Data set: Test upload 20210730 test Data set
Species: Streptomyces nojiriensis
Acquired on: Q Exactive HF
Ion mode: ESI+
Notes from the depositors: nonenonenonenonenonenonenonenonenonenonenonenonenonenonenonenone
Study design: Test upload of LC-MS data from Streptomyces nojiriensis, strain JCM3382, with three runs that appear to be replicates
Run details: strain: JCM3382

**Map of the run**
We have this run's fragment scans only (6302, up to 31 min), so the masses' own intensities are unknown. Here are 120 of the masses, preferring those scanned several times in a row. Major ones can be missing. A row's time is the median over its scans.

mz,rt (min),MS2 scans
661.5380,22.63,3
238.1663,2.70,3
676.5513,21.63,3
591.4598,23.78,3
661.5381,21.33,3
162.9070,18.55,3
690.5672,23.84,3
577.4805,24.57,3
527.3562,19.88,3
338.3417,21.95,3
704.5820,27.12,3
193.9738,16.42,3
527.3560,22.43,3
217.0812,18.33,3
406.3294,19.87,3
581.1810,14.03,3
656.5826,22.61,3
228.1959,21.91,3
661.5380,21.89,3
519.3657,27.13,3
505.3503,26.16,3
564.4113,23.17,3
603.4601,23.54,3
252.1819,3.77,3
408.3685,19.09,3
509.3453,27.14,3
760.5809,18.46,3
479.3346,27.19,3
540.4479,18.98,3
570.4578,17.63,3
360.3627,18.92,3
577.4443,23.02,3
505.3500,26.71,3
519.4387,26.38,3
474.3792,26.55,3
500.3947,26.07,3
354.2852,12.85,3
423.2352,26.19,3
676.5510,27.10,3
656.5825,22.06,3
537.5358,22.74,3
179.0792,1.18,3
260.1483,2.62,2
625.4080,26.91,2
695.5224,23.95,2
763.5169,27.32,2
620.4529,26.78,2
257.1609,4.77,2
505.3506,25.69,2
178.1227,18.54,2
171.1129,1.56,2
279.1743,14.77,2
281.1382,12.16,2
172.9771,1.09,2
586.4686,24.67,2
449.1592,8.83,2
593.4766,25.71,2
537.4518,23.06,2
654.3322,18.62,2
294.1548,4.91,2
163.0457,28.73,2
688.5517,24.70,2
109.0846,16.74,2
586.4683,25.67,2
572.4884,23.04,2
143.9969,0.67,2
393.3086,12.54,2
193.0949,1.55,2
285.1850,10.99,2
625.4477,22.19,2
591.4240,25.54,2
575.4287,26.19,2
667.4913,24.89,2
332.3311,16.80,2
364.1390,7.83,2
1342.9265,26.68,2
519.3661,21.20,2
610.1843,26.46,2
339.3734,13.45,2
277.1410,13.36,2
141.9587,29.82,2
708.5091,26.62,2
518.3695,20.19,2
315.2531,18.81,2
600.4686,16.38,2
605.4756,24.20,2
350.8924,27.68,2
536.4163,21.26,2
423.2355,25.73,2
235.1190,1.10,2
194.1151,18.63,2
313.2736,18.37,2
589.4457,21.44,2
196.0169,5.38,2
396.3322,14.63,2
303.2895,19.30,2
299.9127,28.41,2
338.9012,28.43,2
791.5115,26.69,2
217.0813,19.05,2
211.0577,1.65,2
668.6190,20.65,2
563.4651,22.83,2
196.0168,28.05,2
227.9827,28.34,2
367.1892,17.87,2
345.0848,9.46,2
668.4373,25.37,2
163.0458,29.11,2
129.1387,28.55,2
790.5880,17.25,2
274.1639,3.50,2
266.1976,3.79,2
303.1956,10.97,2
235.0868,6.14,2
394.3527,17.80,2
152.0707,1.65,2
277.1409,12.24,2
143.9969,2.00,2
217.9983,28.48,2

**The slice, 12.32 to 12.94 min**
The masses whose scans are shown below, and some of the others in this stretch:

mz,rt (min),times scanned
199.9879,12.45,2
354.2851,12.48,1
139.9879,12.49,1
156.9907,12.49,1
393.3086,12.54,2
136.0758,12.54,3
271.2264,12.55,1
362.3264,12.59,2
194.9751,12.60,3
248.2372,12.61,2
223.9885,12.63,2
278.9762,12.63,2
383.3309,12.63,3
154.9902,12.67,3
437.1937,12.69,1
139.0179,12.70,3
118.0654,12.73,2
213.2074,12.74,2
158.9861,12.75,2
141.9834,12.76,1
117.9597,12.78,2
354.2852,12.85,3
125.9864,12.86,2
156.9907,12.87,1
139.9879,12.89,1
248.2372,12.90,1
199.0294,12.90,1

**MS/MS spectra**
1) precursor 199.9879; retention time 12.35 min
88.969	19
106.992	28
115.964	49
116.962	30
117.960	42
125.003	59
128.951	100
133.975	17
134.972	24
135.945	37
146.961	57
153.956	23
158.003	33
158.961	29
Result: Likely inorganic or metal-containing ion. (p = 0.80)

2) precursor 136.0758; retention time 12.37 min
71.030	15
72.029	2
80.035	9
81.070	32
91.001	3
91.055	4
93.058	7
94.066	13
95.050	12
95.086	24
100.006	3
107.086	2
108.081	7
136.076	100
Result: Composition C8H10NO+; not identified further. (p = 0.96).
Annotated peaks:
81.070: C6H9+
91.055: C7H7+
93.058: C6H7N+•
94.066: C6H8N+
95.050: C6H7O+
108.081: C7H10N+
136.076: C8H10NO+ precursor

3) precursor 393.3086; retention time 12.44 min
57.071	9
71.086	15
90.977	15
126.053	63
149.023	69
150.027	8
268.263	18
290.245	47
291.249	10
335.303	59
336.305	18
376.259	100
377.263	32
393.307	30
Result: Ion formula probably C21H42N2NaO3+.

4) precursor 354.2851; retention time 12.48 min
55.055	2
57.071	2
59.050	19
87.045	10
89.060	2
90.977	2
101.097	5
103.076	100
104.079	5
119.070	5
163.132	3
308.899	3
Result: Likely formula C17H36O6 ([M+NH4]+, ion C17H40NO6+). (p = 0.94). Likely class: Organooxygen compounds.
Annotated peaks:
59.050: C3H7O+
87.045: C4H7O2+
101.097: C6H13O+
103.076: C5H11O2+
119.070: C5H11O3+
Possible structures for C17H36O6 [M+NH4]+ (probability):
42% CCCCOCCOCCOCOCCOCCOCCCC
58% other

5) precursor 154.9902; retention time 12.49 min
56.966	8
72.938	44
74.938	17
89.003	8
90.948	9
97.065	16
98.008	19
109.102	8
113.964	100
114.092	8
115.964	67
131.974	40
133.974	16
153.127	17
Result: Likely inorganic or metal-containing ion. (p = 0.80)

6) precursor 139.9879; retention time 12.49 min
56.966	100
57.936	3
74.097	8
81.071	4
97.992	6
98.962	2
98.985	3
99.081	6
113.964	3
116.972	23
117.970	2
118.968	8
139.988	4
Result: Likely inorganic or metal-containing ion. (p = 0.80)

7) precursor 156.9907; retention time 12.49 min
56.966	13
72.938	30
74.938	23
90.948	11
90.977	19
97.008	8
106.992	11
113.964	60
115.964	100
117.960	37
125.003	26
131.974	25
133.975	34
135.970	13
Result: Likely inorganic or metal-containing ion. (p = 0.80)

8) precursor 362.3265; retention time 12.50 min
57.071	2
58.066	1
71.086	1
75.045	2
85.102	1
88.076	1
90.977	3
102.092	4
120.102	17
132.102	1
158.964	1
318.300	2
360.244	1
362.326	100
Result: Likely formula C20H44NO4 ([M]+, ion C20H44NO4+). (p = 0.94). Likely class: Organonitrogen compounds.
Annotated peaks:
57.071: C4H9+
58.066: C3H8N+
71.086: C5H11+
75.045: C3H7O2+
85.102: C6H13+
88.076: C4H10NO+
102.092: C5H12NO+
120.102: C5H14NO2+
132.102: C6H14NO2+
318.300: C18H40NO3+
362.326: C20H44NO4+ precursor
Possible structures for C20H44NO4 [M]+ (probability):
38% CCCCCCCCCCCCOCC(O)C[N+](C)(CCO)CCO
62% other

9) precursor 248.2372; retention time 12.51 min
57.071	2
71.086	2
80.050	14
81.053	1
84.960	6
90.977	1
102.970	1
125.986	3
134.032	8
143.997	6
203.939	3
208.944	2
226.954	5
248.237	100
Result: Tentatively 1-dodecylpyridin-1-ium, CCCCCCCCCCCC[n+]1ccccc1 or a related isomer (C17H30N, [M]+).

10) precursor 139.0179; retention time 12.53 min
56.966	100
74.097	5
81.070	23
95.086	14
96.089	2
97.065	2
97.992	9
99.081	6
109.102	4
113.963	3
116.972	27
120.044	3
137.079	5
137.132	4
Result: No annotation.

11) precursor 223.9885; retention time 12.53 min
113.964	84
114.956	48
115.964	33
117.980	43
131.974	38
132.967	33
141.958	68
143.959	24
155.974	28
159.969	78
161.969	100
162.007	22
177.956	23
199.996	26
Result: Likely inorganic or metal-containing ion. (p = 0.80)

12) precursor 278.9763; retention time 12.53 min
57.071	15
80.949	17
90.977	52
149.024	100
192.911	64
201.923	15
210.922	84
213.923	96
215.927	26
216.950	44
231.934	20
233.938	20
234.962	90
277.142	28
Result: Likely inorganic or metal-containing ion. (p = 0.80)

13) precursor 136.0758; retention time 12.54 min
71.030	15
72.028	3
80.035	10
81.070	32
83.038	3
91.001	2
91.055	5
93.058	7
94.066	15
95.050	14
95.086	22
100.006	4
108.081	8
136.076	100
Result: Composition C8H10NO+; not identified further. (p = 0.96).
Annotated peaks:
81.070: C6H9+
91.055: C7H7+
93.058: C6H7N+•
94.066: C6H8N+
95.050: C6H7O+
108.081: C7H10N+
136.076: C8H10NO+ precursor

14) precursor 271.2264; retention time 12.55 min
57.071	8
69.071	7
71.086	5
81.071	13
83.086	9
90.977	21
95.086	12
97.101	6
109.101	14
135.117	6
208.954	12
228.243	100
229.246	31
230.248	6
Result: Low-mass fragments fit 109.101 C8H13+, 97.101 C7H13+, 95.086 C7H11+, 83.086 C6H11+.

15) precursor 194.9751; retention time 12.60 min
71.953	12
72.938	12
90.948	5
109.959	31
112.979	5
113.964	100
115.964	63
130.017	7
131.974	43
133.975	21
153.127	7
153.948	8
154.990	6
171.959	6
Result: Likely inorganic or metal-containing ion. (p = 0.80)

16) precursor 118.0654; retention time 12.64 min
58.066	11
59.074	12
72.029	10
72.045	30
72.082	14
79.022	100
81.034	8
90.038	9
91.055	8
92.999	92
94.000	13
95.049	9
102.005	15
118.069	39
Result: Ion formula probably C8H8N+. The call may need more than this one scan. Some main peaks are unassigned, so the spectrum may be mixed.

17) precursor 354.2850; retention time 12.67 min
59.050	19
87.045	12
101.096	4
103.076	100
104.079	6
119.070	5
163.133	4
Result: Likely formula C17H36O6 ([M+NH4]+, ion C17H40NO6+). (p = 0.95). Likely class: Organooxygen compounds.
Annotated peaks:
59.050: C3H7O+
87.045: C4H7O2+
101.096: C6H13O+
103.076: C5H11O2+
119.070: C5H11O3+
Possible structures for C17H36O6 [M+NH4]+ (probability):
42% CCCCOCCOCCOCOCCOCCOCCCC
58% other

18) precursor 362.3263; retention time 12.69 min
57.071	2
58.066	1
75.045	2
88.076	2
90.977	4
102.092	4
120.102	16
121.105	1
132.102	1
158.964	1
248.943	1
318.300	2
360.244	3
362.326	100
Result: Likely formula C20H44NO4 ([M]+, ion C20H44NO4+). (p = 0.92). Likely class: Organonitrogen compounds.
Annotated peaks:
57.071: C4H9+
58.066: C3H8N+
75.045: C3H7O2+
88.076: C4H10NO+
102.092: C5H12NO+
120.102: C5H14NO2+
132.102: C6H14NO2+
318.300: C18H40NO3+
362.326: C20H44NO4+ precursor
Possible structures for C20H44NO4 [M]+ (probability):
38% CCCCCCCCCCCCOCC(O)C[N+](C)(CCO)CCO
62% other

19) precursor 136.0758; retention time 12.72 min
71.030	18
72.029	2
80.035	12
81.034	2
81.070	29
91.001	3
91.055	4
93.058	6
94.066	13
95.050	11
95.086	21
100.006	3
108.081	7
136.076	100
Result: Composition C8H10NO+; not identified further. (p = 0.96).
Annotated peaks:
81.034: C5H5O+
81.070: C6H9+
91.055: C7H7+
93.058: C6H7N+•
94.066: C6H8N+
95.050: C6H7O+
108.081: C7H10N+
136.076: C8H10NO+ precursor

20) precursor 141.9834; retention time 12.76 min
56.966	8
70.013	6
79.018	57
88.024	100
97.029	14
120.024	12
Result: Low-mass fragments fit 79.018 C5H3O+.

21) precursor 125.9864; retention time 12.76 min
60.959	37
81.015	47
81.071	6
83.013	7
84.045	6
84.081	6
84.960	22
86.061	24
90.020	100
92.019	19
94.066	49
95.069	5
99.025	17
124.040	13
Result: No annotation.

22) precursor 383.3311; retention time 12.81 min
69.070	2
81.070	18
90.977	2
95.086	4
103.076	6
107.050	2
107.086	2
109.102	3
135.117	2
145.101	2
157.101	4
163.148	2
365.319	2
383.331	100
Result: Composition C27H43O+; not identified further. (p = 0.99). Likely class: Steroids and steroid derivatives.
Annotated peaks:
69.070: C5H9+
81.070: C6H9+
95.086: C7H11+
107.050: C7H7O+
107.086: C8H11+
109.102: C8H13+
135.117: C10H15+
145.101: C11H13+
157.101: C12H13+
163.148: C12H19+
383.331: C27H43O+ precursor
Possible structures for C27H42O [M+H]+ (probability):
38% 3,5-cholestadien-7-one, CC(C)CCCC(C)C1CCC2C3C(=O)C=C4C=CCCC4(C)C3CCC12C
13% CC(C)CCCC(C)C1CCC2C3=CC=C4CC(=O)CCC4(C)C3CCC21C
6% CC(C)CCCC(C)C1CCC2C3C(C=O)=C4C=CCCC4(C)C3CCC12C
3% CC(C)CCCC(C)C1CCC2C3CC(=O)C4=CC=CCC4(C)C3CCC12C
40% other

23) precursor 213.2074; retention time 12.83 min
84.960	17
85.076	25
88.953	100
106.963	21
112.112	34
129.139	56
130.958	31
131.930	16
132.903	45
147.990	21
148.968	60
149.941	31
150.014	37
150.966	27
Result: Ion formula probably C11H25N4+. The call may need more than this one scan. Some main peaks are unassigned, so the spectrum may be mixed.

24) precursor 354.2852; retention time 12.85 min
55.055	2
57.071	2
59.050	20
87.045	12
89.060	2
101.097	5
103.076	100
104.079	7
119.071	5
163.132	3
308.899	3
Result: Likely formula C17H36O6 ([M+NH4]+, ion C17H40NO6+). (p = 0.94). Likely class: Organooxygen compounds.
Annotated peaks:
59.050: C3H7O+
87.045: C4H7O2+
101.097: C6H13O+
103.076: C5H11O2+
119.071: C5H11O3+
Possible structures for C17H36O6 [M+NH4]+ (probability):
42% CCCCOCCOCCOCOCCOCCOCCCC
58% other

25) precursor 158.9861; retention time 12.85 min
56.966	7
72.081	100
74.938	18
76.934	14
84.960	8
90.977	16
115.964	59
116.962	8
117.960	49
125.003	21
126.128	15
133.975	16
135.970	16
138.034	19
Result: Unknown.

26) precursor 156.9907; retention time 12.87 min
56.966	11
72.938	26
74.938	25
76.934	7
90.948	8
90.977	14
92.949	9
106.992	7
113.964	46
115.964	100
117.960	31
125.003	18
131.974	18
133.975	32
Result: Likely inorganic or metal-containing ion. (p = 0.80)

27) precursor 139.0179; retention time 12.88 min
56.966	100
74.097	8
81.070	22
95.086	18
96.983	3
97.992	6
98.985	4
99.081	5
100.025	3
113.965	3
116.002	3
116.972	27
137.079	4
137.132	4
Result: No confident match or formula.

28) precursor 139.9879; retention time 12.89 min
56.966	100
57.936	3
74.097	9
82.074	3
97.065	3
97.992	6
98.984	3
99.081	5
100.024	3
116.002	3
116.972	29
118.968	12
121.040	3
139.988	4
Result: Likely inorganic or metal-containing ion. (p = 0.80)

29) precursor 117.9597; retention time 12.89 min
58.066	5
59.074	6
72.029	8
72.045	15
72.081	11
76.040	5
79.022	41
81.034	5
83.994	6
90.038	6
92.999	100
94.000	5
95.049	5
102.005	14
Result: No annotation.

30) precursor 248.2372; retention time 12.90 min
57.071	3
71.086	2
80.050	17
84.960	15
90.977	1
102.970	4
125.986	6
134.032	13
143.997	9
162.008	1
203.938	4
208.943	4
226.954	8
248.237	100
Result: Tentatively 1-dodecylpyridin-1-ium, CCCCCCCCCCCC[n+]1ccccc1 or a related isomer (C17H30N, [M]+).

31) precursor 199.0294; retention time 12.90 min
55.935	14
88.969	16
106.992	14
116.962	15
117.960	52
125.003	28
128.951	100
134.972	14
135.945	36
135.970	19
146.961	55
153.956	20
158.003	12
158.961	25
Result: Likely inorganic or metal-containing ion. (p = 0.80)

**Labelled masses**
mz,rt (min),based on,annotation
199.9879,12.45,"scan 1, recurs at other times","probably an inorganic or metal-containing ion (perhaps background, or a peak's tail)"
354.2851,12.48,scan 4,probably C17H36O6 [M+NH4]+
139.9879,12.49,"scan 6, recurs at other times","probably an inorganic or metal-containing ion (perhaps background, or a peak's tail)"
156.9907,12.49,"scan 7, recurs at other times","probably an inorganic or metal-containing ion (perhaps background, or a peak's tail)"
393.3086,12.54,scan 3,tentatively C21H42N2NaO3+
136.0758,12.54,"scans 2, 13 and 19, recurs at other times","C8H10NO+ (perhaps background, or a peak's tail)"
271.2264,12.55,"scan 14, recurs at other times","not assigned (perhaps background, or a peak's tail)"
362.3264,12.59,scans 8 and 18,probably C20H44NO4 [M]+
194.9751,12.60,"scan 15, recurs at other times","probably an inorganic or metal-containing ion (perhaps background, or a peak's tail)"
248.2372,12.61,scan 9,"tentatively 1-dodecylpyridin-1-ium or an isomer, C17H30N [M]+, usually a lab contaminant"
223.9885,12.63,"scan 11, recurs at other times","probably an inorganic or metal-containing ion (perhaps background, or a peak's tail)"
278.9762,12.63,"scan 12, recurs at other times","probably an inorganic or metal-containing ion (perhaps background, or a peak's tail)"
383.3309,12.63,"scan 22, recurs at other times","C27H43O+ (perhaps background, or a peak's tail)"
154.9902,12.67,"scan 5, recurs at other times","probably an inorganic or metal-containing ion (perhaps background, or a peak's tail)"
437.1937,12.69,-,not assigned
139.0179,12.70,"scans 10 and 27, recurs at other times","not assigned (perhaps background, or a peak's tail)"
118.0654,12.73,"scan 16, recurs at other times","tentatively C8H8N+ (the spectrum may be mixed) (perhaps background, or a peak's tail)"
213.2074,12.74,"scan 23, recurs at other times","tentatively C11H25N4+ (the spectrum may be mixed) (perhaps background, or a peak's tail)"
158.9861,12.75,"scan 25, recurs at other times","not assigned (perhaps background, or a peak's tail)"
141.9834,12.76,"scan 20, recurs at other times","not assigned (perhaps background, or a peak's tail)"
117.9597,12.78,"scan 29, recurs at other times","not assigned (perhaps background, or a peak's tail)"
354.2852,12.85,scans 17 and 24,probably C17H36O6 [M+NH4]+
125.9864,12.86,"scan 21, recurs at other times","not assigned (perhaps background, or a peak's tail)"
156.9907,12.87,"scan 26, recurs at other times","probably an inorganic or metal-containing ion (perhaps background, or a peak's tail)"
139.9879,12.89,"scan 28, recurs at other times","probably an inorganic or metal-containing ion (perhaps background, or a peak's tail)"
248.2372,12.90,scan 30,"tentatively 1-dodecylpyridin-1-ium or an isomer, C17H30N [M]+, usually a lab contaminant"
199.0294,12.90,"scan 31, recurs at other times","probably an inorganic or metal-containing ion (perhaps background, or a peak's tail)"